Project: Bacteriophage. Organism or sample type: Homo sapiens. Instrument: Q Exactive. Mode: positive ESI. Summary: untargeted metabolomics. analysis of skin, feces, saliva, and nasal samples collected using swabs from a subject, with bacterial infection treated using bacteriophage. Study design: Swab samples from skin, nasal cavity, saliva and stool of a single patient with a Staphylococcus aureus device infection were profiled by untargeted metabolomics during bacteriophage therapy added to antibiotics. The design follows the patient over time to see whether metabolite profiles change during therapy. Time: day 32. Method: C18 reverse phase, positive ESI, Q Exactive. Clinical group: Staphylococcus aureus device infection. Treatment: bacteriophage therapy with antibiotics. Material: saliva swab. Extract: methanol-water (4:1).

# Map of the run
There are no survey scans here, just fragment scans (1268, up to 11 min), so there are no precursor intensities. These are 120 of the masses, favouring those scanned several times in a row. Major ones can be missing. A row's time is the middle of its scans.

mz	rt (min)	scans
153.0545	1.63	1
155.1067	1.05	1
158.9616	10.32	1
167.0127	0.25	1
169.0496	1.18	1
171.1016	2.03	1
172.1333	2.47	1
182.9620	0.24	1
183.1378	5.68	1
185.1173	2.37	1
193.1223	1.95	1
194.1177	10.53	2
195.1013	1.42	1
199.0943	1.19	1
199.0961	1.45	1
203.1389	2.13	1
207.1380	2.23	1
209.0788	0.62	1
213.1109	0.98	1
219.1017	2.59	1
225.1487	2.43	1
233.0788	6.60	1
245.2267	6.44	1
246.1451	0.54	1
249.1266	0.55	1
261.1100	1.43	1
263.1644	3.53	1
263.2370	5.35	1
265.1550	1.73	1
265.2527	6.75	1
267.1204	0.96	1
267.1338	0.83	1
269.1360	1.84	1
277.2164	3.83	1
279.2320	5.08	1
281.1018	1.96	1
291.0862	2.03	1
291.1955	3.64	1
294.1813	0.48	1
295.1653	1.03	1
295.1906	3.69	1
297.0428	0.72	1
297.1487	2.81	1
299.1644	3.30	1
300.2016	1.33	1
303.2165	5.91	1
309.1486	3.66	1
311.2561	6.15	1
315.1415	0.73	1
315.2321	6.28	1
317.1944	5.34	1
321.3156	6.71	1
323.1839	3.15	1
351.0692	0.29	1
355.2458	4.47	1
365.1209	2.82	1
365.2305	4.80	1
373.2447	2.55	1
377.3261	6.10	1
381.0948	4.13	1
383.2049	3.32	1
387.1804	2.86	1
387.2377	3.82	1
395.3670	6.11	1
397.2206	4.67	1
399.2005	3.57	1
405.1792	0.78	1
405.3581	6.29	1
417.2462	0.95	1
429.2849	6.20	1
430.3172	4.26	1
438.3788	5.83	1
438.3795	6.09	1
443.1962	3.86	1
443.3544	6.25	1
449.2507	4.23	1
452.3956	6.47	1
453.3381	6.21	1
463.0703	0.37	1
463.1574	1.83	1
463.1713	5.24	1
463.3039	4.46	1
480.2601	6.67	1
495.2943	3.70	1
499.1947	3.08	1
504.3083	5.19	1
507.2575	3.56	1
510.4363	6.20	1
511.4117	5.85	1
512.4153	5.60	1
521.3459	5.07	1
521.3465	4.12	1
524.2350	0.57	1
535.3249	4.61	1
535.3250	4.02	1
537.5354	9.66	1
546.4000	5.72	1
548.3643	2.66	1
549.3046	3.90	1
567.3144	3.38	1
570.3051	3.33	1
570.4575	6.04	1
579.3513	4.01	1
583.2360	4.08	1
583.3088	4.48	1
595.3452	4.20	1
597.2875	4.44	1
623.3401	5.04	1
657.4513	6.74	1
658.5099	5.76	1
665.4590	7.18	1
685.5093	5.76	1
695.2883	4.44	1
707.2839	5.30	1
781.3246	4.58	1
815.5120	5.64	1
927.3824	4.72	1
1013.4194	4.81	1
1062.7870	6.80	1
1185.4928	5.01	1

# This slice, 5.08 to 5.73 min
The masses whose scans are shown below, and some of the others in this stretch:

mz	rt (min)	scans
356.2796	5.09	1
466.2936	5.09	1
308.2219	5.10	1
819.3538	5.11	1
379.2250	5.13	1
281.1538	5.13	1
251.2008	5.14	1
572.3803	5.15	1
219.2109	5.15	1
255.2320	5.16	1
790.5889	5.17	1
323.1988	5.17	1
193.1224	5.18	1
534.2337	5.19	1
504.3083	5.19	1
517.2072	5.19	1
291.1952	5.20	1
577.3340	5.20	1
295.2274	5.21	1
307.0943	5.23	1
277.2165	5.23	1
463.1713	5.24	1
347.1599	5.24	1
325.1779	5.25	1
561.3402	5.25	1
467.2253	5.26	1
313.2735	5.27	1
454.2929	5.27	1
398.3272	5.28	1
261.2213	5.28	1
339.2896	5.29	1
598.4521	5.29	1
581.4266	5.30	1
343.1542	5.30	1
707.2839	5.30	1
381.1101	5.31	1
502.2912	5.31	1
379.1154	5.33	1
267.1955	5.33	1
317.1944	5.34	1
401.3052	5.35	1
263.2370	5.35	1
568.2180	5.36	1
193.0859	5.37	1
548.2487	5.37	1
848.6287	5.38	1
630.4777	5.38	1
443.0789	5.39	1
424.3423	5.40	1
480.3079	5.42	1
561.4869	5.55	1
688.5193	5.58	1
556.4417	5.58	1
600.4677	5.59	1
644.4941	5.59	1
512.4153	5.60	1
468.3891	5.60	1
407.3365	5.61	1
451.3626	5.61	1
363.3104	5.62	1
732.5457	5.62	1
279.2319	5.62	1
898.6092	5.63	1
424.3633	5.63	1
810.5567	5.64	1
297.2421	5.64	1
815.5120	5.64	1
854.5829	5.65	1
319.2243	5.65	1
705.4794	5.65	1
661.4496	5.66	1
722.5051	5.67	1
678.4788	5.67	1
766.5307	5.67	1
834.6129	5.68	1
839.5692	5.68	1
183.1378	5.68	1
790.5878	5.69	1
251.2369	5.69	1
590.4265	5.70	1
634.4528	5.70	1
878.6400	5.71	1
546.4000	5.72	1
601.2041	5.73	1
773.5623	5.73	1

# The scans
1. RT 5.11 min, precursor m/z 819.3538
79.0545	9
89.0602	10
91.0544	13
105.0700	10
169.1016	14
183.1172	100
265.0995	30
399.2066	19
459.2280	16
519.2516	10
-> Low-mass fragments fit 169.1016 C13H13+, 105.0700 C8H9+, 91.0544 C7H7+, 89.0602 C4H9O2+, 79.0545 C6H7+.

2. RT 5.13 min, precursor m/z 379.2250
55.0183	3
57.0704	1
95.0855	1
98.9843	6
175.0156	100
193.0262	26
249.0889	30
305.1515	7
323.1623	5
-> Ranked ion formulas (unconfirmed): C18H36O6P+ 0.29.

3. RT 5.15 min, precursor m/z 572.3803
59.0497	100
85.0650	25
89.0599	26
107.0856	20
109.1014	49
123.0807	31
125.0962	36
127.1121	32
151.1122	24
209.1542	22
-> Ion formula probably C30H54NO9+. This spectrum alone may not be enough to confirm it.
Fragment ions: m/z 59.0497 C3H7O+; m/z 85.0650 C5H9O+; m/z 89.0599 C4H9O2+; m/z 107.0856 C8H11+; m/z 109.1014 C8H13+; m/z 123.0807 C8H11O+; m/z 125.0962 C8H13O+; m/z 127.1121 C8H15O+; m/z 151.1122 C10H15O+; m/z 209.1542 C13H21O2+

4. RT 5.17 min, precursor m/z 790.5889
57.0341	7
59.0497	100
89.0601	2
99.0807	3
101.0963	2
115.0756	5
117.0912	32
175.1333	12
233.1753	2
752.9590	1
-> Likely CC(O)COC(C)COC(C)COC(C)COC(C)COC(C)COC(C)COC(C)COC(C)COC(C)COC(C)COC(C)COC(C)CO (C39H80O14, [M+NH4]+). Likely class: Organooxygen compounds.
Fragment ions: m/z 57.0341 C3H5O+; m/z 59.0497 C3H7O+; m/z 115.0756 C6H11O2+; m/z 117.0912 C6H13O2+; m/z 175.1333 C9H19O3+
Possible structures for C39H80O14 [M+NH4]+ (probability): CC(O)COC(C)COC(C)COC(C)COC(C)COC(C)COC(C)COC(C)COC(C)COC(C)COC(C)COC(C)COC(C)CO 0.77; none of these 0.23

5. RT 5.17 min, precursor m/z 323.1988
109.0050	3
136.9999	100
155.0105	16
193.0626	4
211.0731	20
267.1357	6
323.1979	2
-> Likely butyl 3-dibutoxyphosphorylpropanoate, CCCCOC(=O)CCP(=O)(OCCCC)OCCCC (C15H31O5P, [M+H]+). Likely class: Organic phosphonic acids and derivatives.
Fragment ions: m/z 136.9999 C3H6O4P+ loss of C12H26O; m/z 155.0105 C3H8O5P+ loss of C12H24; m/z 211.0731 C7H16O5P+ loss of C8H16; m/z 267.1357 C11H24O5P+ loss of C4H8; m/z 323.1979 precursor
Possible structures for C15H31O5P [M+H]+ (probability): butyl 3-dibutoxyphosphorylpropanoate, CCCCOC(=O)CCP(=O)(OCCCC)OCCCC 0.73; none of these 0.27

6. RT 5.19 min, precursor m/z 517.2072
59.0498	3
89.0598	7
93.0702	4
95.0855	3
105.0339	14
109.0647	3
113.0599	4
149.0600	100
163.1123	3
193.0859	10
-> Ion formula probably C27H33O10+. Likely class: Benzene and substituted derivatives.
Fragment ions: m/z 89.0598 C4H9O2+; m/z 93.0702 C7H9+; m/z 105.0339 C7H5O+; m/z 113.0599 C6H9O2+; m/z 149.0600 C9H9O2+; m/z 193.0859 C11H13O3+
Possible structures for C27H32O10 [M+H]+ (probability): O=C(CCCC(=O)OCCOCCOC(=O)c1ccccc1)OCCOCCOC(=O)c1ccccc1 (in silico) 0.15; CC(C)(C(=O)OCCOCCOC(=O)c1ccccc1)C(=O)OCCOCCOC(=O)c1ccccc1 (in silico) 0.03; none of these 0.82

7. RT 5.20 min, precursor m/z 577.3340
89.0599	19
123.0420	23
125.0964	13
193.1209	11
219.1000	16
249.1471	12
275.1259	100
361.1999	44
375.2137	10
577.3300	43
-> Ion formula probably C28H45N6O7+. This spectrum alone may not be enough to confirm it.
Fragment ions: m/z 125.0964 C8H13O+; m/z 193.1209 C10H15N3O+•; m/z 219.1000 C9H11N6O+; m/z 249.1471 C13H19N3O2+•; m/z 275.1259 C12H15N6O2+; m/z 577.3300 precursor
Possible structures for C28H44N6O7 [M+H]+ (probability): CC(N)C(=O)N1CCCC1C(=O)N1CCCC1C(=O)NC(C(=O)N1CCCC1C(=O)N1CCCC1C(=O)O)C(C)C (in silico) 0.12; none of these 0.88

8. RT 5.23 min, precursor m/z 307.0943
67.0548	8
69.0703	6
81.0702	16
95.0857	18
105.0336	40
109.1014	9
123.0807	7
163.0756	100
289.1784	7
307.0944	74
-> Likely formula C17H16O4 ([M+Na]+, ion C17H16NaO4+).
Fragment ions: m/z 67.0548 C5H7+; m/z 69.0703 C5H9+; m/z 81.0702 C6H9+; m/z 95.0857 C7H11+; m/z 105.0336 C7H5O+; m/z 123.0807 C8H11O+ loss of C9H5NaO3; m/z 163.0756 C10H11O2+ loss of C7H5NaO2; m/z 307.0944 precursor
Possible structures for C17H16O4 [M+Na]+ (probability): CC(COC(=O)c1ccccc1)OC(=O)c1ccccc1 0.47; 3-benzoyloxypropyl benzoate, O=C(OCCCOC(=O)c1ccccc1)c1ccccc1 0.14; none of these 0.39

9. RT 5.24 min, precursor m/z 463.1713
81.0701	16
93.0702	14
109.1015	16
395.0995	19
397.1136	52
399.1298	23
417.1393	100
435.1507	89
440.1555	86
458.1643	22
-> Low-mass fragments fit 109.1015 C8H13+, 93.0702 C7H9+, 81.0701 C6H9+.

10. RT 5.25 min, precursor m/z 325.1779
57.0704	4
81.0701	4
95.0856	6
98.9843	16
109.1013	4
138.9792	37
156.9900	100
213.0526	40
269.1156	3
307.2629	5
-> Likely formula C14H29O6P ([M+H]+, ion C14H30O6P+). Likely class: Organic phosphonic acids and derivatives.
Fragment ions: m/z 57.0704 C4H9+; m/z 95.0856 C7H11+; m/z 98.9843 H4O4P+; m/z 138.9792 C2H4O5P+ loss of C12H26O; m/z 156.9900 C2H6O6P+ loss of C12H24; m/z 213.0526 C6H14O6P+ loss of C8H16

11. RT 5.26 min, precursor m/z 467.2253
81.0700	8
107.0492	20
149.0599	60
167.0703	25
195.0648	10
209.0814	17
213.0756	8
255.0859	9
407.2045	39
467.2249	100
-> Ion formula probably C22H36NaO9+. Another ion of the same compound would help confirm this.
Fragment ions: m/z 81.0700 C6H9+; m/z 107.0492 C7H7O+; m/z 149.0599 C9H9O2+; m/z 167.0703 C9H11O3+; m/z 195.0648 C10H11O4+; m/z 209.0814 C11H13O4+; m/z 213.0756 C10H13O5+; m/z 255.0859 C12H15O6+; m/z 407.2045 C20H32NaO7+ loss of C2H4O2; m/z 467.2249 precursor

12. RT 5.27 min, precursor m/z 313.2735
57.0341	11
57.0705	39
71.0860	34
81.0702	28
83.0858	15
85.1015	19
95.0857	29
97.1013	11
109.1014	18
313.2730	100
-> Likely the lipid MG 16:0 (C19H38O4, [M+H-H2O]+).
Fragment ions: m/z 57.0341 C3H5O+; m/z 57.0705 C4H9+; m/z 71.0860 C5H11+; m/z 81.0702 C6H9+; m/z 83.0858 C6H11+; m/z 85.1015 C6H13+; m/z 95.0857 C7H11+; m/z 97.1013 C7H13+; m/z 109.1014 C8H13+; m/z 313.2730 precursor

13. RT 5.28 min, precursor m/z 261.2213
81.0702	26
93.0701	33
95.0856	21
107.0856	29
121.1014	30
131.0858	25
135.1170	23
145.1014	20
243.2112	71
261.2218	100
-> A weak lead: FA 18:3, C18H30O2, [M+H-H2O]+.
Fragment ions: m/z 81.0702 C6H9+ loss of C12H20O; m/z 93.0701 C7H9+ loss of C11H20O; m/z 95.0856 C7H11+ loss of C11H18O; m/z 107.0856 C8H11+ loss of C10H18O; m/z 121.1014 C9H13+ loss of C9H16O; m/z 131.0858 C10H11+ loss of C8H18O; m/z 135.1170 C10H15+ loss of C8H14O; m/z 145.1014 C11H13+ loss of C7H16O; m/z 243.2112 C18H27+ loss of H2O; m/z 261.2218 precursor

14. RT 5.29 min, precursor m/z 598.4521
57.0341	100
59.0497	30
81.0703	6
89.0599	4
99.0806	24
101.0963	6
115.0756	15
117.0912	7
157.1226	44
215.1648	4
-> Likely formula C30H60O10 ([M+NH4]+, ion C30H64NO10+).
Fragment ions: m/z 57.0341 C3H5O+; m/z 59.0497 C3H7O+; m/z 81.0703 C6H9+; m/z 89.0599 C4H9O2+; m/z 99.0806 C6H11O+; m/z 101.0963 C6H13O+; m/z 115.0756 C6H11O2+; m/z 117.0912 C6H13O2+; m/z 157.1226 C9H17O2+
Possible structures for C30H60O10 [M+NH4]+ (probability): C=CCOCC(C)OCC(C)OCC(C)OCC(C)OCC(C)OCC(C)OCC(C)OCC(C)OCC(C)O (in silico) 0.07; C=CCOC(C)COC(C)COC(C)COC(C)COC(C)COC(C)COC(C)COC(C)COC(C)CO (in silico) 0.04; none of these 0.89

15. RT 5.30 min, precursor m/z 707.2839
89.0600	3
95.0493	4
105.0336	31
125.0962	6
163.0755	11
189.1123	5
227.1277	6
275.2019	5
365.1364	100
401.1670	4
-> Likely Di(propylene glycol) dibenzoate, CC(COCC(C)OC(=O)c1ccccc1)OC(=O)c1ccccc1 or a close isomer (C20H22O5, [2M+Na]+). Likely class: Benzene and substituted derivatives. Another ion of the same compound would help confirm this.
Fragment ions: m/z 105.0336 C7H5O+; m/z 125.0962 C8H13O+; m/z 163.0755 C10H11O2+; m/z 189.1123 C9H17O4+; m/z 227.1277 C12H19O4+; m/z 365.1364 C20H22NaO5+

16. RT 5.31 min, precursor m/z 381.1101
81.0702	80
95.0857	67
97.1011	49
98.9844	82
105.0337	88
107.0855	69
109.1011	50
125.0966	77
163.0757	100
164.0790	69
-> Appears at about the same time as scan 15, and the two masses fit one molecule, C20H22O5, as [2M+Na]+ there and [M+K]+ here. So this ion is probably C20H22KO5+.
Fragment ions: m/z 81.0702 C6H9+; m/z 95.0857 C7H11+; m/z 97.1011 C7H13+; m/z 98.9844 C2H4KO2+; m/z 105.0337 C7H5O+; m/z 107.0855 C8H11+; m/z 109.1011 C8H13+; m/z 125.0966 C8H13O+; m/z 163.0757 C10H11O2+

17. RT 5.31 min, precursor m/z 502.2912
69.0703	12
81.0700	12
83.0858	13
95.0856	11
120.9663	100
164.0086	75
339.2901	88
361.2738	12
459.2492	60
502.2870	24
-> The ion is C23H46NNaO7P+. Likely class: Glycerophospholipids.
Fragment ions: m/z 69.0703 C5H9+; m/z 81.0700 C6H9+; m/z 83.0858 C6H11+; m/z 95.0856 C7H11+; m/z 164.0086 C2H8NNaO4P+; m/z 339.2901 C21H39O3+ loss of C2H7NNaO4P; m/z 459.2492 C21H41NaO7P+ loss of C2H5N; m/z 502.2870 precursor

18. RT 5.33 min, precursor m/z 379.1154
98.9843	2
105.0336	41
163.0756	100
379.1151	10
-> Ion formula probably C20H20NaO6+.
Fragment ions: m/z 105.0336 C7H5O+; m/z 163.0756 C10H11O2+; m/z 379.1151 precursor

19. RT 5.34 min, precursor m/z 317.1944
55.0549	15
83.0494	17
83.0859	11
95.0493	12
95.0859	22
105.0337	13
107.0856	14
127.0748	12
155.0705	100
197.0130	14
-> Low-mass fragments fit 155.0705 C8H11O3+, 107.0856 C8H11+, 95.0859 C7H11+, 95.0493 C6H7O+, 83.0859 C6H11+, 83.0494 C5H7O+.

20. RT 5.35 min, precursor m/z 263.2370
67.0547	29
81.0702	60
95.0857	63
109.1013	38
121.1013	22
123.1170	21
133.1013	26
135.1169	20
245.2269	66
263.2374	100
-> The ion is C18H31O+. Likely class: Fatty Acyls.
Fragment ions: m/z 67.0547 C5H7+ loss of C13H24O; m/z 81.0702 C6H9+ loss of C12H22O; m/z 95.0857 C7H11+ loss of C11H20O; m/z 109.1013 C8H13+ loss of C10H18O; m/z 121.1013 C9H13+ loss of C9H18O; m/z 123.1170 C9H15+ loss of C9H16O; m/z 133.1013 C10H13+ loss of C8H18O; m/z 135.1169 C10H15+ loss of C8H16O; m/z 245.2269 C18H29+ loss of H2O; m/z 263.2374 precursor

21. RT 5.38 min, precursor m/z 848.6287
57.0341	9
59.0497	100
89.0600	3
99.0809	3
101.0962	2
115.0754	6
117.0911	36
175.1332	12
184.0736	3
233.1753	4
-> Likely CC(O)COC(C)COC(C)COC(C)COC(C)COC(C)COC(C)COC(C)COC(C)COC(C)COC(C)COC(C)COC(C)COC(C)CO (C42H86O15, [M+NH4]+). Likely class: Organooxygen compounds.
Fragment ions: m/z 57.0341 C3H5O+; m/z 59.0497 C3H7O+; m/z 115.0754 C6H11O2+; m/z 117.0911 C6H13O2+; m/z 175.1332 C9H19O3+; m/z 233.1753 C12H25O4+
Possible structures for C42H86O15 [M+NH4]+ (probability): CC(O)COC(C)COC(C)COC(C)COC(C)COC(C)COC(C)COC(C)COC(C)COC(C)COC(C)COC(C)COC(C)COC(C)CO 0.77; none of these 0.23

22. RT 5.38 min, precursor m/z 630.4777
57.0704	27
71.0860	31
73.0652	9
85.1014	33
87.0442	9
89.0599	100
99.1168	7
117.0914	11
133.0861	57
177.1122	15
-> Tentatively CCCCCCCCCCCOCCOCCOCCOCCOCCOCCOCCOCCOCCOCCO or a related isomer (C31H64O11, [M+NH4]+). Likely class: Organooxygen compounds.
Fragment ions: m/z 57.0704 C4H9+; m/z 71.0860 C5H11+; m/z 73.0652 C4H9O+; m/z 85.1014 C6H13+; m/z 87.0442 C4H7O2+; m/z 89.0599 C4H9O2+; m/z 99.1168 C7H15+; m/z 117.0914 C6H13O2+; m/z 133.0861 C6H13O3+; m/z 177.1122 C8H17O4+

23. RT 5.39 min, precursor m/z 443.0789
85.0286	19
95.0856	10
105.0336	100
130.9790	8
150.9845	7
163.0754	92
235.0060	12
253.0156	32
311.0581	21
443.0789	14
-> Low-mass fragments fit 95.0856 C7H11+, 85.0286 C4H5O2+.

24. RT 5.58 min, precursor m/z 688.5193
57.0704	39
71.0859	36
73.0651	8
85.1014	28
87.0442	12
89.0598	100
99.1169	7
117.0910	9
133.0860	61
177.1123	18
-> Tentatively CCCCCCCCCCCCOCCOCCOCCOCCOCCOCCOCCOCCOCCOCCOCCO or a related isomer (C34H70O12, [M+NH4]+). Likely class: Organooxygen compounds.
Fragment ions: m/z 57.0704 C4H9+; m/z 71.0859 C5H11+; m/z 73.0651 C4H9O+; m/z 85.1014 C6H13+; m/z 87.0442 C4H7O2+; m/z 89.0598 C4H9O2+; m/z 99.1169 C7H15+; m/z 117.0910 C6H13O2+; m/z 133.0860 C6H13O3+; m/z 177.1123 C8H17O4+

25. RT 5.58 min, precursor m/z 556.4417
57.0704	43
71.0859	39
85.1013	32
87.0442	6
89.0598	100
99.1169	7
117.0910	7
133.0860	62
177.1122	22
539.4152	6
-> Likely Octaethylene glycol monododecyl ether, CCCCCCCCCCCCOCCOCCOCCOCCOCCOCCOCCOCCO or a close isomer (C28H58O9, [M+NH4]+). Likely class: Organooxygen compounds.
Fragment ions: m/z 57.0704 C4H9+; m/z 71.0859 C5H11+; m/z 85.1013 C6H13+; m/z 87.0442 C4H7O2+; m/z 89.0598 C4H9O2+; m/z 99.1169 C7H15+; m/z 117.0910 C6H13O2+; m/z 133.0860 C6H13O3+; m/z 177.1122 C8H17O4+; m/z 539.4152 C28H59O9+ loss of NH3

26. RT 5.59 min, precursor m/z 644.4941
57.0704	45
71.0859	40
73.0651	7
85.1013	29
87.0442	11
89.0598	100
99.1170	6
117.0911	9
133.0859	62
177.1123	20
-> Tentatively CCCCCCCCCCCCOCCOCCOCCOCCOCCOCCOCCOCCOCCOCCO or a related isomer (C32H66O11, [M+NH4]+). Likely class: Organooxygen compounds.
Fragment ions: m/z 57.0704 C4H9+; m/z 71.0859 C5H11+; m/z 73.0651 C4H9O+; m/z 85.1013 C6H13+; m/z 87.0442 C4H7O2+; m/z 89.0598 C4H9O2+; m/z 99.1170 C7H15+; m/z 117.0911 C6H13O2+; m/z 133.0859 C6H13O3+; m/z 177.1123 C8H17O4+

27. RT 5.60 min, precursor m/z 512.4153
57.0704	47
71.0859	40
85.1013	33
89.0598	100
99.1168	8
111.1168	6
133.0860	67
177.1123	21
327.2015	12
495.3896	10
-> Tentatively Dodecylheptaglycol, CCCCCCCCCCCCOCCOCCOCCOCCOCCOCCOCCO or a related isomer (C26H54O8, [M+NH4]+). Likely class: Organooxygen compounds.
Fragment ions: m/z 57.0704 C4H9+; m/z 71.0859 C5H11+; m/z 85.1013 C6H13+; m/z 89.0598 C4H9O2+; m/z 99.1168 C7H15+; m/z 111.1168 C8H15+; m/z 133.0860 C6H13O3+; m/z 177.1123 C8H17O4+; m/z 327.2015 C14H31O8+ loss of C12H27N; m/z 495.3896 C26H55O8+ loss of NH3

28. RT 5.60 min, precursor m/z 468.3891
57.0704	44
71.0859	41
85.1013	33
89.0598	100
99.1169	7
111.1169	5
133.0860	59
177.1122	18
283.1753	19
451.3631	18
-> Tentatively Hexaethylene glycol monododecyl ether, CCCCCCCCCCCCOCCOCCOCCOCCOCCOCCO or a related isomer (C24H50O7, [M+NH4]+). Likely class: Organooxygen compounds.
Fragment ions: m/z 57.0704 C4H9+; m/z 71.0859 C5H11+; m/z 85.1013 C6H13+; m/z 99.1169 C7H15+; m/z 111.1169 C8H15+; m/z 283.1753 C12H27O7+ loss of C12H27N; m/z 451.3631 C24H51O7+ loss of NH3

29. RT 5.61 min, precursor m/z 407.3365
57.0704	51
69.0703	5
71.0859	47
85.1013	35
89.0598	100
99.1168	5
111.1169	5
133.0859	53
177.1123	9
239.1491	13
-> Neutral formula C22H46O6 ([M+H]+); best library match Laureth-5, SMILES CCCCCCCCCCCCOCCOCCOCCOCCOCCO. Chain, branch and double-bond positions are not determined. Compound class: Organic oxygen compounds / Organooxygen compounds.
Fragment ions: m/z 57.0704 C4H9+; m/z 69.0703 C5H9+; m/z 71.0859 C5H11+; m/z 85.1013 C6H13+; m/z 99.1168 C7H15+; m/z 111.1169 C8H15+; m/z 239.1491 C10H23O6+ loss of C12H24

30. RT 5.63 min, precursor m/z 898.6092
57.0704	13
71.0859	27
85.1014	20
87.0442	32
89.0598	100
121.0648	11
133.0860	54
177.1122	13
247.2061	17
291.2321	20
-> Tentatively CCCCCCCCCc1ccc(OCCOCCOCCOCCOCCOCCOCCOCCOCCOCCOCCOCCOCCOCCOCCO)cc1 or a related isomer (C45H84O16, [M+NH4]+).
Fragment ions: m/z 57.0704 C4H9+; m/z 71.0859 C5H11+; m/z 85.1014 C6H13+; m/z 87.0442 C4H7O2+; m/z 89.0598 C4H9O2+; m/z 121.0648 C8H9O+; m/z 133.0860 C6H13O3+; m/z 177.1122 C8H17O4+; m/z 247.2061 C17H27O+; m/z 291.2321 C19H31O2+
Possible structures for C45H84O16 [M+NH4]+ (probability): CCCCCCCCCc1ccc(OCCOCCOCCOCCOCCOCCOCCOCCOCCOCCOCCOCCOCCOCCOCCO)cc1 0.39; CCC(C)CCC(CC)c1ccc(OCCOCCOCCOCCOCCOCCOCCOCCOCCOCCOCCOCCOCCOCCOCCO)cc1 0.04; none of these 0.57

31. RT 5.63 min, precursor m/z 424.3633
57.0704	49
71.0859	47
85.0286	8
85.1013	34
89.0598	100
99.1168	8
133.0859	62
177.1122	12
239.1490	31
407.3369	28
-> Elutes with scan 29, and together they fit one molecule, C22H46O6, as [M+H]+ there and [M+NH4]+ here. Likely Laureth-5, CCCCCCCCCCCCOCCOCCOCCOCCOCCO or a close isomer (C22H46O6, [M+NH4]+). Likely class: Organooxygen compounds.
Fragment ions: m/z 57.0704 C4H9+; m/z 71.0859 C5H11+; m/z 85.0286 C4H5O2+; m/z 85.1013 C6H13+; m/z 99.1168 C7H15+; m/z 239.1490 C10H23O6+ loss of C12H27N; m/z 407.3369 C22H47O6+ loss of NH3

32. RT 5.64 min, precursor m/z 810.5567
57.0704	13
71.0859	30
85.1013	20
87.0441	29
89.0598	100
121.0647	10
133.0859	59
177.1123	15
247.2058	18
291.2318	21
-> Tentatively CCCCCCCCCc1ccc(OCCOCCOCCOCCOCCOCCOCCOCCOCCOCCOCCOCCOCCO)cc1 or a related isomer (C41H76O14, [M+NH4]+).
Fragment ions: m/z 57.0704 C4H9+; m/z 71.0859 C5H11+; m/z 85.1013 C6H13+; m/z 87.0441 C4H7O2+; m/z 89.0598 C4H9O2+; m/z 121.0647 C8H9O+; m/z 133.0859 C6H13O3+; m/z 177.1123 C8H17O4+; m/z 247.2058 C17H27O+; m/z 291.2318 C19H31O2+
Possible structures for C41H76O14 [M+NH4]+ (probability): CCCCCCCCCc1ccc(OCCOCCOCCOCCOCCOCCOCCOCCOCCOCCOCCOCCOCCO)cc1 0.23; CCCCCCC(C)(C)c1ccc(OCCOCCOCCOCCOCCOCCOCCOCCOCCOCCOCCOCCOCCO)cc1 0.05; CCC(C)CCC(CC)c1ccc(OCCOCCOCCOCCOCCOCCOCCOCCOCCOCCOCCOCCOCCO)cc1 0.05; CCCCCC(C)(CC)c1ccc(OCCOCCOCCOCCOCCOCCOCCOCCOCCOCCOCCOCCOCCO)cc1 0.03; none of these 0.64

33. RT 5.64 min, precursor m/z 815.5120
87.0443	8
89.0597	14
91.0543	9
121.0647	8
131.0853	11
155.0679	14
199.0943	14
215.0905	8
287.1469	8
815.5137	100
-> Elutes with scan 32, and together they fit one molecule, C41H76O14, as [M+NH4]+ there and [M+Na]+ here. The ion is then C41H76NaO14+.
Fragment ions: m/z 87.0443 C4H7O2+; m/z 89.0597 C4H9O2+; m/z 91.0543 C7H7+; m/z 121.0647 C8H9O+; m/z 131.0853 C10H11+; m/z 155.0679 C6H12NaO3+; m/z 199.0943 C8H16NaO4+; m/z 287.1469 C12H24NaO6+; m/z 815.5137 precursor
Possible structures for C41H76O14 [M+Na]+ (probability): CCCCCCCCCc1ccc(OCCOCCOCCOCCOCCOCCOCCOCCOCCOCCOCCOCCOCCO)cc1 0.28; CCCCCCCCCOCCOCCOCCOCCOCCOCCOCCOCCOCCOCCOCCOCCOCCOc1ccccc1 0.05; none of these 0.67

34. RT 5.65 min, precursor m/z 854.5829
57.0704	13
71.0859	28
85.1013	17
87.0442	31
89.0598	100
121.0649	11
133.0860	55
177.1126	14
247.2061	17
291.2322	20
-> Tentatively CCCCCCCCCc1ccc(OCCOCCOCCOCCOCCOCCOCCOCCOCCOCCOCCOCCOCCOCCO)cc1 or a related isomer (C43H80O15, [M+NH4]+). Likely class: Phenol ethers.
Fragment ions: m/z 57.0704 C4H9+; m/z 71.0859 C5H11+; m/z 85.1013 C6H13+; m/z 87.0442 C4H7O2+; m/z 89.0598 C4H9O2+; m/z 121.0649 C8H9O+; m/z 133.0860 C6H13O3+; m/z 177.1126 C8H17O4+; m/z 247.2061 C17H27O+; m/z 291.2322 C19H31O2+
Possible structures for C43H80O15 [M+NH4]+ (probability): CCCCCCCCCc1ccc(OCCOCCOCCOCCOCCOCCOCCOCCOCCOCCOCCOCCOCCOCCO)cc1 0.33; CCC(C)CCC(CC)c1ccc(OCCOCCOCCOCCOCCOCCOCCOCCOCCOCCOCCOCCOCCOCCO)cc1 0.06; CCCCCCC(C)(C)c1ccc(OCCOCCOCCOCCOCCOCCOCCOCCOCCOCCOCCOCCOCCOCCO)cc1 0.04; none of these 0.57

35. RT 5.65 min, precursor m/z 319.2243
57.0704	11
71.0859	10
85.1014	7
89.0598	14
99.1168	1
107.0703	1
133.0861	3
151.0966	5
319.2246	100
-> Ion formula probably C18H32NaO3+. Another ion of the same compound would help confirm this.
Fragment ions: m/z 57.0704 C4H9+; m/z 71.0859 C5H11+; m/z 85.1014 C6H13+; m/z 99.1168 C7H15+; m/z 107.0703 C4H11O3+; m/z 319.2246 precursor

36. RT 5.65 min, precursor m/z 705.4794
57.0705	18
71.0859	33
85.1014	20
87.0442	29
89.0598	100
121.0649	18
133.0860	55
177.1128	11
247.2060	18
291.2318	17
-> Tentatively CCCCCCCCCc1ccc(OCCOCCOCCOCCOCCOCCOCCOCCOCCOCCOCCO)cc1 or a related isomer (C37H68O12, [M+H]+). Likely class: Phenol ethers.
Fragment ions: m/z 57.0705 C4H9+; m/z 71.0859 C5H11+; m/z 85.1014 C6H13+; m/z 87.0442 C4H7O2+; m/z 89.0598 C4H9O2+; m/z 121.0649 C8H9O+; m/z 133.0860 C6H13O3+; m/z 177.1128 C8H17O4+; m/z 247.2060 C17H27O+; m/z 291.2318 C19H31O2+
Possible structures for C37H68O12 [M+H]+ (probability): CCCCCCCCCc1ccc(OCCOCCOCCOCCOCCOCCOCCOCCOCCOCCOCCO)cc1 0.30; none of these 0.70

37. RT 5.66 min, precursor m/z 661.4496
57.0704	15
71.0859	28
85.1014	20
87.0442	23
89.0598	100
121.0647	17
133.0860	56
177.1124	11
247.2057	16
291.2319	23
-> Tentatively CCCCCCCCCc1ccc(OCCOCCOCCOCCOCCOCCOCCOCCOCCOCCO)cc1 or a related isomer (C35H64O11, [M+H]+). Likely class: Phenol ethers.
Fragment ions: m/z 57.0704 C4H9+; m/z 71.0859 C5H11+; m/z 85.1014 C6H13+; m/z 87.0442 C4H7O2+; m/z 89.0598 C4H9O2+; m/z 121.0647 C8H9O+; m/z 133.0860 C6H13O3+; m/z 177.1124 C8H17O4+; m/z 247.2057 C17H27O+; m/z 291.2319 C19H31O2+
Possible structures for C35H64O11 [M+H]+ (probability): CCCCCCCCCc1ccc(OCCOCCOCCOCCOCCOCCOCCOCCOCCOCCO)cc1 0.33; CC(C)CC(C)CC(C)c1ccc(OCCOCCOCCOCCOCCOCCOCCOCCOCCOCCO)cc1 0.08; CC(C)C(C)CC(C)(C)c1ccc(OCCOCCOCCOCCOCCOCCOCCOCCOCCOCCO)cc1 0.06; CCCCCCC(C)(C)c1ccc(OCCOCCOCCOCCOCCOCCOCCOCCOCCOCCO)cc1 0.04; CCCCCCCCCc1ccccc1OCCOCCOCCOCCOCCOCCOCCOCCOCCOCCO 0.03; none of these 0.46

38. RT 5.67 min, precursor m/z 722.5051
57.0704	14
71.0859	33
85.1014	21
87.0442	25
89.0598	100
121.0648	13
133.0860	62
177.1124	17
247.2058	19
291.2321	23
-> Elutes with scan 36, and the two masses fit one molecule, C37H68O12, as [M+H]+ there and [M+NH4]+ here. Tentatively CCCCCCCCCc1ccc(OCCOCCOCCOCCOCCOCCOCCOCCOCCOCCOCCO)cc1 or a related isomer (C37H68O12, [M+NH4]+). Likely class: Phenol ethers.
Fragment ions: m/z 57.0704 C4H9+; m/z 71.0859 C5H11+; m/z 85.1014 C6H13+; m/z 87.0442 C4H7O2+; m/z 89.0598 C4H9O2+; m/z 121.0648 C8H9O+; m/z 133.0860 C6H13O3+; m/z 177.1124 C8H17O4+; m/z 247.2058 C17H27O+; m/z 291.2321 C19H31O2+
Possible structures for C37H68O12 [M+NH4]+ (probability): CCCCCCCCCc1ccc(OCCOCCOCCOCCOCCOCCOCCOCCOCCOCCOCCO)cc1 0.37; CCCCCCC(C)(C)c1ccc(OCCOCCOCCOCCOCCOCCOCCOCCOCCOCCOCCO)cc1 0.11; CCC(C)CCC(CC)c1ccc(OCCOCCOCCOCCOCCOCCOCCOCCOCCOCCOCCO)cc1 0.06; none of these 0.46

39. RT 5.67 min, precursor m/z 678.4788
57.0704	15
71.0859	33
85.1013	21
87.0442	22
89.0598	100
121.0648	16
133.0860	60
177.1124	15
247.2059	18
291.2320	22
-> Elutes with scan 37, and the two masses fit one molecule, C35H64O11, as [M+H]+ there and [M+NH4]+ here. Tentatively CCCCCCCCCc1ccc(OCCOCCOCCOCCOCCOCCOCCOCCOCCOCCO)cc1 or a related isomer (C35H64O11, [M+NH4]+). Likely class: Phenol ethers.
Fragment ions: m/z 57.0704 C4H9+; m/z 71.0859 C5H11+; m/z 85.1013 C6H13+; m/z 87.0442 C4H7O2+; m/z 89.0598 C4H9O2+; m/z 121.0648 C8H9O+; m/z 133.0860 C6H13O3+; m/z 177.1124 C8H17O4+; m/z 247.2059 C17H27O+; m/z 291.2320 C19H31O2+
Possible structures for C35H64O11 [M+NH4]+ (probability): CCCCCCCCCc1ccc(OCCOCCOCCOCCOCCOCCOCCOCCOCCOCCO)cc1 0.18; CCCCCCC(C)(C)c1ccc(OCCOCCOCCOCCOCCOCCOCCOCCOCCOCCO)cc1 0.14; CC(C)CC(C)CC(C)c1ccc(OCCOCCOCCOCCOCCOCCOCCOCCOCCOCCO)cc1 0.06; none of these 0.62

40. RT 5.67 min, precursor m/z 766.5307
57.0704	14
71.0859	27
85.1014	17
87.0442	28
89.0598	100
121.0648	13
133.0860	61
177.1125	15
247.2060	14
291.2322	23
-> Tentatively CCCCCCCCCc1ccc(OCCOCCOCCOCCOCCOCCOCCOCCOCCOCCOCCOCCO)cc1 or a related isomer (C39H72O13, [M+NH4]+).
Fragment ions: m/z 57.0704 C4H9+; m/z 71.0859 C5H11+; m/z 85.1014 C6H13+; m/z 87.0442 C4H7O2+; m/z 89.0598 C4H9O2+; m/z 121.0648 C8H9O+; m/z 133.0860 C6H13O3+; m/z 177.1125 C8H17O4+; m/z 247.2060 C17H27O+; m/z 291.2322 C19H31O2+
Possible structures for C39H72O13 [M+NH4]+ (probability): CCCCCCCCCc1ccc(OCCOCCOCCOCCOCCOCCOCCOCCOCCOCCOCCOCCO)cc1 0.33; CCCCCCC(C)(C)c1ccc(OCCOCCOCCOCCOCCOCCOCCOCCOCCOCCOCCOCCO)cc1 0.04; none of these 0.63

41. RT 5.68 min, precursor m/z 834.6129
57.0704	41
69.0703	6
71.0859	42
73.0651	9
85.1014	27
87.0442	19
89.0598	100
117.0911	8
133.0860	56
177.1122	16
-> Likely formula C41H84O15 ([M+NH4]+, ion C41H88NO15+). Likely class: Organooxygen compounds.
Fragment ions: m/z 57.0704 C4H9+; m/z 69.0703 C5H9+; m/z 71.0859 C5H11+; m/z 73.0651 C4H9O+; m/z 85.1014 C6H13+; m/z 87.0442 C4H7O2+; m/z 89.0598 C4H9O2+; m/z 117.0911 C6H13O2+; m/z 133.0860 C6H13O3+; m/z 177.1122 C8H17O4+
Possible structures for C41H84O15 [M+NH4]+ (probability): CCCCCCCCCCCCCOCCOCCOCCOCCOCCOCCOCCOCCOCCOCCOCCOCCOCCOCCO 0.28; CC(C)CCCCCCCCCCOCCOCCOCCOCCOCCOCCOCCOCCOCCOCCOCCOCCOCCOCCO 0.06; none of these 0.66

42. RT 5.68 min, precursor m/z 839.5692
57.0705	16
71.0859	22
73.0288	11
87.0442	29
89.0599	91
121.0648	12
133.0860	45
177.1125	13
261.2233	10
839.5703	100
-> Appears at about the same time as scan 41, and the two masses fit one molecule, C41H84O15, as [M+NH4]+ there and [M+Na]+ here. So this ion is probably C41H84NaO15+.
Fragment ions: m/z 57.0705 C4H9+; m/z 71.0859 C5H11+; m/z 73.0288 C3H5O2+; m/z 87.0442 C4H7O2+; m/z 89.0599 C4H9O2+; m/z 121.0648 C8H9O+; m/z 133.0860 C6H13O3+; m/z 177.1125 C8H17O4+; m/z 839.5703 precursor

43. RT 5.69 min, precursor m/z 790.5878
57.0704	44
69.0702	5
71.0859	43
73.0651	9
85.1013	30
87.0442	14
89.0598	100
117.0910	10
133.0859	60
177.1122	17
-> Likely formula C39H80O14 ([M+NH4]+, ion C39H84NO14+). Likely class: Organooxygen compounds.
Fragment ions: m/z 57.0704 C4H9+; m/z 69.0702 C5H9+; m/z 71.0859 C5H11+; m/z 73.0651 C4H9O+; m/z 85.1013 C6H13+; m/z 87.0442 C4H7O2+; m/z 89.0598 C4H9O2+; m/z 117.0910 C6H13O2+; m/z 133.0859 C6H13O3+; m/z 177.1122 C8H17O4+
Possible structures for C39H80O14 [M+NH4]+ (probability): CCCCCCCCCCCCCOCCOCCOCCOCCOCCOCCOCCOCCOCCOCCOCCOCCOCCO 0.26; CC(C)CCCCCCCCCCOCCOCCOCCOCCOCCOCCOCCOCCOCCOCCOCCOCCOCCO 0.05; none of these 0.69

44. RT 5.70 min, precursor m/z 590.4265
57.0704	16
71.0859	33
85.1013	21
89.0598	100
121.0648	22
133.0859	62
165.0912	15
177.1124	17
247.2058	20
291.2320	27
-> Tentatively CCCCCCCCCc1ccc(OCCOCCOCCOCCOCCOCCOCCOCCO)cc1 or a related isomer (C31H56O9, [M+NH4]+). Likely class: Phenol ethers.
Fragment ions: m/z 57.0704 C4H9+; m/z 71.0859 C5H11+; m/z 85.1013 C6H13+; m/z 121.0648 C8H9O+; m/z 165.0912 C10H13O2+; m/z 247.2058 C17H27O+; m/z 291.2320 C19H31O2+
Possible structures for C31H56O9 [M+NH4]+ (probability): CCCCCCCCCc1ccc(OCCOCCOCCOCCOCCOCCOCCOCCO)cc1 0.30; CCCCCCC(C)(C)c1ccc(OCCOCCOCCOCCOCCOCCOCCOCCO)cc1 0.20; none of these 0.50

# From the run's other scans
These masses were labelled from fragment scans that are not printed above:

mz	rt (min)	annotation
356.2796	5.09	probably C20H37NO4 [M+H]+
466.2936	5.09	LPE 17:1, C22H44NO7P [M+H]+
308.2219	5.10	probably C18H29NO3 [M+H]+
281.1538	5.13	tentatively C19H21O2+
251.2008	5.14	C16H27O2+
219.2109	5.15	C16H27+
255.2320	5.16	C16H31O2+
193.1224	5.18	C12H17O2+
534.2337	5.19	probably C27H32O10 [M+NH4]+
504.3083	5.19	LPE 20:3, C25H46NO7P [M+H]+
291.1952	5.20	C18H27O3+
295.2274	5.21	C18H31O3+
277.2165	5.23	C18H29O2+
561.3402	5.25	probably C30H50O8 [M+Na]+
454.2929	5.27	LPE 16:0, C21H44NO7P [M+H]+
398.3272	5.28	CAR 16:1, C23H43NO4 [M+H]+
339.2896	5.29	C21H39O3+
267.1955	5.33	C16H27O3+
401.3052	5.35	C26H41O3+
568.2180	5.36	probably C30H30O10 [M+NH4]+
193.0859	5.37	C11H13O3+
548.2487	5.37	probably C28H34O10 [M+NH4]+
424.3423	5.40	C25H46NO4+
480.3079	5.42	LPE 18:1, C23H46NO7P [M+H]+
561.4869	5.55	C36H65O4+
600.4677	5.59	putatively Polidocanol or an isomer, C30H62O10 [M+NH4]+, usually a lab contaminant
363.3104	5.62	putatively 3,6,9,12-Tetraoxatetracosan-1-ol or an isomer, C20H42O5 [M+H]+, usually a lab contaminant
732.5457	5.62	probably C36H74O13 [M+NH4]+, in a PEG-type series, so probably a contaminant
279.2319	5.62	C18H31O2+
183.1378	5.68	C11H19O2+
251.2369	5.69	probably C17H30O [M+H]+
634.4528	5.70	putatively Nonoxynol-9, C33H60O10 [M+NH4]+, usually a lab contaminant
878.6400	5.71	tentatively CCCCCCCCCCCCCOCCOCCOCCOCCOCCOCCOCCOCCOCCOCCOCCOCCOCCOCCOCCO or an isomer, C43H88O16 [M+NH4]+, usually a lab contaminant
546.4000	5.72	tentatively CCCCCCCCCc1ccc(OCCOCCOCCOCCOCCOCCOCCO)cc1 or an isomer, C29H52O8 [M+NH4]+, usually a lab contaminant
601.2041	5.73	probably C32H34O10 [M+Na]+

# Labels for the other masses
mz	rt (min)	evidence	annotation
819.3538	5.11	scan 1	unknown
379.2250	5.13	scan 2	unknown
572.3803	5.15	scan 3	tentatively C30H54NO9+
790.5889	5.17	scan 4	likely CC(O)COC(C)COC(C)COC(C)COC(C)COC(C)COC(C)COC(C)COC(C)COC(C)COC(C)COC(C)COC(C)CO, C39H80O14 [M+NH4]+, usually a lab contaminant
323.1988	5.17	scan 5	likely butyl 3-dibutoxyphosphorylpropanoate, C15H31O5P [M+H]+, usually a lab contaminant
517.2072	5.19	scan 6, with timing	probably [M+H]+ of the molecule that gives 534.2337 (C27H32O10)
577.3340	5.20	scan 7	tentatively C28H45N6O7+
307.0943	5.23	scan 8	probably C17H16O4 [M+Na]+
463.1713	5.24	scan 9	unknown
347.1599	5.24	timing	probably [M+Na]+ of the molecule that gives 325.1779 (C14H29O6P)
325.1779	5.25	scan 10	probably C14H29O6P [M+H]+
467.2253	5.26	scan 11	tentatively C22H36NaO9+
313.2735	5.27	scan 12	likely MG 16:0, C19H38O4 [M+H-H2O]+
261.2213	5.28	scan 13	tentatively FA 18:3, C18H30O2 [M+H-H2O]+
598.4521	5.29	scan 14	probably C30H60O10 [M+NH4]+
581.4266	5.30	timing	probably [M+H]+ of the molecule that gives 598.4521 (C30H60O10)
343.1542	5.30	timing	probably [M+H]+ of the molecule that gives 707.2839 (likely Di(propylene glycol) dibenzoate or an isomer), usually a lab contaminant
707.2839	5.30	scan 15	likely Di(propylene glycol) dibenzoate or an isomer, C20H22O5 [2M+Na]+, usually a lab contaminant
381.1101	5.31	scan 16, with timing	probably [M+K]+ of the molecule that gives 707.2839 (likely Di(propylene glycol) dibenzoate or an isomer), usually a lab contaminant
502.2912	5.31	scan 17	C23H46NNaO7P+
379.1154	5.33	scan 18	tentatively C20H20NaO6+
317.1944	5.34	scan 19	unknown
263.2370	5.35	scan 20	C18H31O+
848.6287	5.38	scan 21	likely CC(O)COC(C)COC(C)COC(C)COC(C)COC(C)COC(C)COC(C)COC(C)COC(C)COC(C)COC(C)COC(C)COC(C)CO, C42H86O15 [M+NH4]+, usually a lab contaminant
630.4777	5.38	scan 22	tentatively CCCCCCCCCCCOCCOCCOCCOCCOCCOCCOCCOCCOCCOCCO or an isomer, C31H64O11 [M+NH4]+, usually a lab contaminant
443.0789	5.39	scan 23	unknown
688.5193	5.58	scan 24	tentatively CCCCCCCCCCCCOCCOCCOCCOCCOCCOCCOCCOCCOCCOCCOCCO or an isomer, C34H70O12 [M+NH4]+, usually a lab contaminant
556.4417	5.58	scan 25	likely Octaethylene glycol monododecyl ether or an isomer, C28H58O9 [M+NH4]+, usually a lab contaminant
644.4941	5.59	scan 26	tentatively CCCCCCCCCCCCOCCOCCOCCOCCOCCOCCOCCOCCOCCOCCO or an isomer, C32H66O11 [M+NH4]+, usually a lab contaminant
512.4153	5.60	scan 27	tentatively Dodecylheptaglycol or an isomer, C26H54O8 [M+NH4]+, usually a lab contaminant
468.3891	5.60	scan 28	tentatively Hexaethylene glycol monododecyl ether or an isomer, C24H50O7 [M+NH4]+, usually a lab contaminant
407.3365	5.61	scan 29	putatively Laureth-5 or an isomer, C22H46O6 [M+H]+, usually a lab contaminant
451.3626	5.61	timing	probably [M+H]+ of the molecule that gives 468.3891 (tentatively Hexaethylene glycol monododecyl ether or an isomer), usually a lab contaminant
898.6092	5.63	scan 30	tentatively CCCCCCCCCc1ccc(OCCOCCOCCOCCOCCOCCOCCOCCOCCOCCOCCOCCOCCOCCOCCO)cc1 or an isomer, C45H84O16 [M+NH4]+, usually a lab contaminant
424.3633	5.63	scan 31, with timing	probably [M+NH4]+ of the molecule that gives 407.3365 (putatively Laureth-5 or an isomer), usually a lab contaminant
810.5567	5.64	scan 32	tentatively CCCCCCCCCc1ccc(OCCOCCOCCOCCOCCOCCOCCOCCOCCOCCOCCOCCOCCO)cc1 or an isomer, C41H76O14 [M+NH4]+, usually a lab contaminant
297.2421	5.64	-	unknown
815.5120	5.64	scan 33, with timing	probably [M+Na]+ of the molecule that gives 810.5567 (C41H76O14), usually a lab contaminant
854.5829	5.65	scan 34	tentatively CCCCCCCCCc1ccc(OCCOCCOCCOCCOCCOCCOCCOCCOCCOCCOCCOCCOCCOCCO)cc1 or an isomer, C43H80O15 [M+NH4]+, usually a lab contaminant
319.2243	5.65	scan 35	tentatively C18H32NaO3+
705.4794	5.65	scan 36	tentatively CCCCCCCCCc1ccc(OCCOCCOCCOCCOCCOCCOCCOCCOCCOCCOCCO)cc1 or an isomer, C37H68O12 [M+H]+, usually a lab contaminant
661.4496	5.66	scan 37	tentatively CCCCCCCCCc1ccc(OCCOCCOCCOCCOCCOCCOCCOCCOCCOCCO)cc1 or an isomer, C35H64O11 [M+H]+, usually a lab contaminant
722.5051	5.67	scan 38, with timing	probably [M+NH4]+ of the molecule that gives 705.4794 (C37H68O12), usually a lab contaminant
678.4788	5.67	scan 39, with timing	probably [M+NH4]+ of the molecule that gives 661.4496 (C35H64O11), usually a lab contaminant
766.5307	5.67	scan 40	tentatively CCCCCCCCCc1ccc(OCCOCCOCCOCCOCCOCCOCCOCCOCCOCCOCCOCCO)cc1 or an isomer, C39H72O13 [M+NH4]+, usually a lab contaminant
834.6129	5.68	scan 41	probably C41H84O15 [M+NH4]+
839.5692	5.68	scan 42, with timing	probably [M+Na]+ of the molecule that gives 834.6129 (C41H84O15)
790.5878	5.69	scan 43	probably C39H80O14 [M+NH4]+
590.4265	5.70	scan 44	tentatively CCCCCCCCCc1ccc(OCCOCCOCCOCCOCCOCCOCCOCCO)cc1 or an isomer, C31H56O9 [M+NH4]+, usually a lab contaminant
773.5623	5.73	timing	probably [M+H]+ of the molecule that gives 790.5878 (C39H80O14)

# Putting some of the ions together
- At 5.19 min, 2 masses probably come from one molecule, C27H32O10: 534.2337 [M+NH4]+ and 517.2072 [M+H]+.
- At 5.25 min, 2 masses probably come from one molecule, C14H29O6P: 325.1779 [M+H]+ and 347.1599 [M+Na]+.
- At 5.29 min, 2 masses probably come from one molecule, C30H60O10: 598.4521 [M+NH4]+ and 581.4266 [M+H]+.
- At 5.30 min, 3 masses probably come from one molecule, likely Di(propylene glycol) dibenzoate or an isomer (C20H22O5), usually a lab contaminant: 707.2839 [2M+Na]+, 343.1542 [M+H]+ and 381.1101 [M+K]+.
- At 5.60 min, 2 masses probably come from one molecule, tentatively Hexaethylene glycol monododecyl ether or an isomer (C24H50O7), usually a lab contaminant: 468.3891 [M+NH4]+ and 451.3626 [M+H]+.
- At 5.61 min, 2 masses probably come from one molecule, putatively Laureth-5 or an isomer (C22H46O6), usually a lab contaminant: 407.3365 [M+H]+ and 424.3633 [M+NH4]+.
- At 5.64 min, 2 masses probably come from one molecule, tentatively CCCCCCCCCc1ccc(OCCOCCOCCOCCOCCOCCOCCOCCOCCOCCOCCOCCOCCO)cc1 or an isomer (C41H76O14), usually a lab contaminant: 810.5567 [M+NH4]+ and 815.5120 [M+Na]+.
- At 5.65 min, 2 masses probably come from one molecule, tentatively CCCCCCCCCc1ccc(OCCOCCOCCOCCOCCOCCOCCOCCOCCOCCOCCO)cc1 or an isomer (C37H68O12), usually a lab contaminant: 705.4794 [M+H]+ and 722.5051 [M+NH4]+.
- At 5.66 min, 2 masses probably come from one molecule, tentatively CCCCCCCCCc1ccc(OCCOCCOCCOCCOCCOCCOCCOCCOCCOCCO)cc1 or an isomer (C35H64O11), usually a lab contaminant: 661.4496 [M+H]+ and 678.4788 [M+NH4]+.
- At 5.68 min, 2 masses probably come from one molecule, C41H84O15: 834.6129 [M+NH4]+ and 839.5692 [M+Na]+.
- At 5.69 min, 2 masses probably come from one molecule, C39H80O14: 790.5878 [M+NH4]+ and 773.5623 [M+H]+.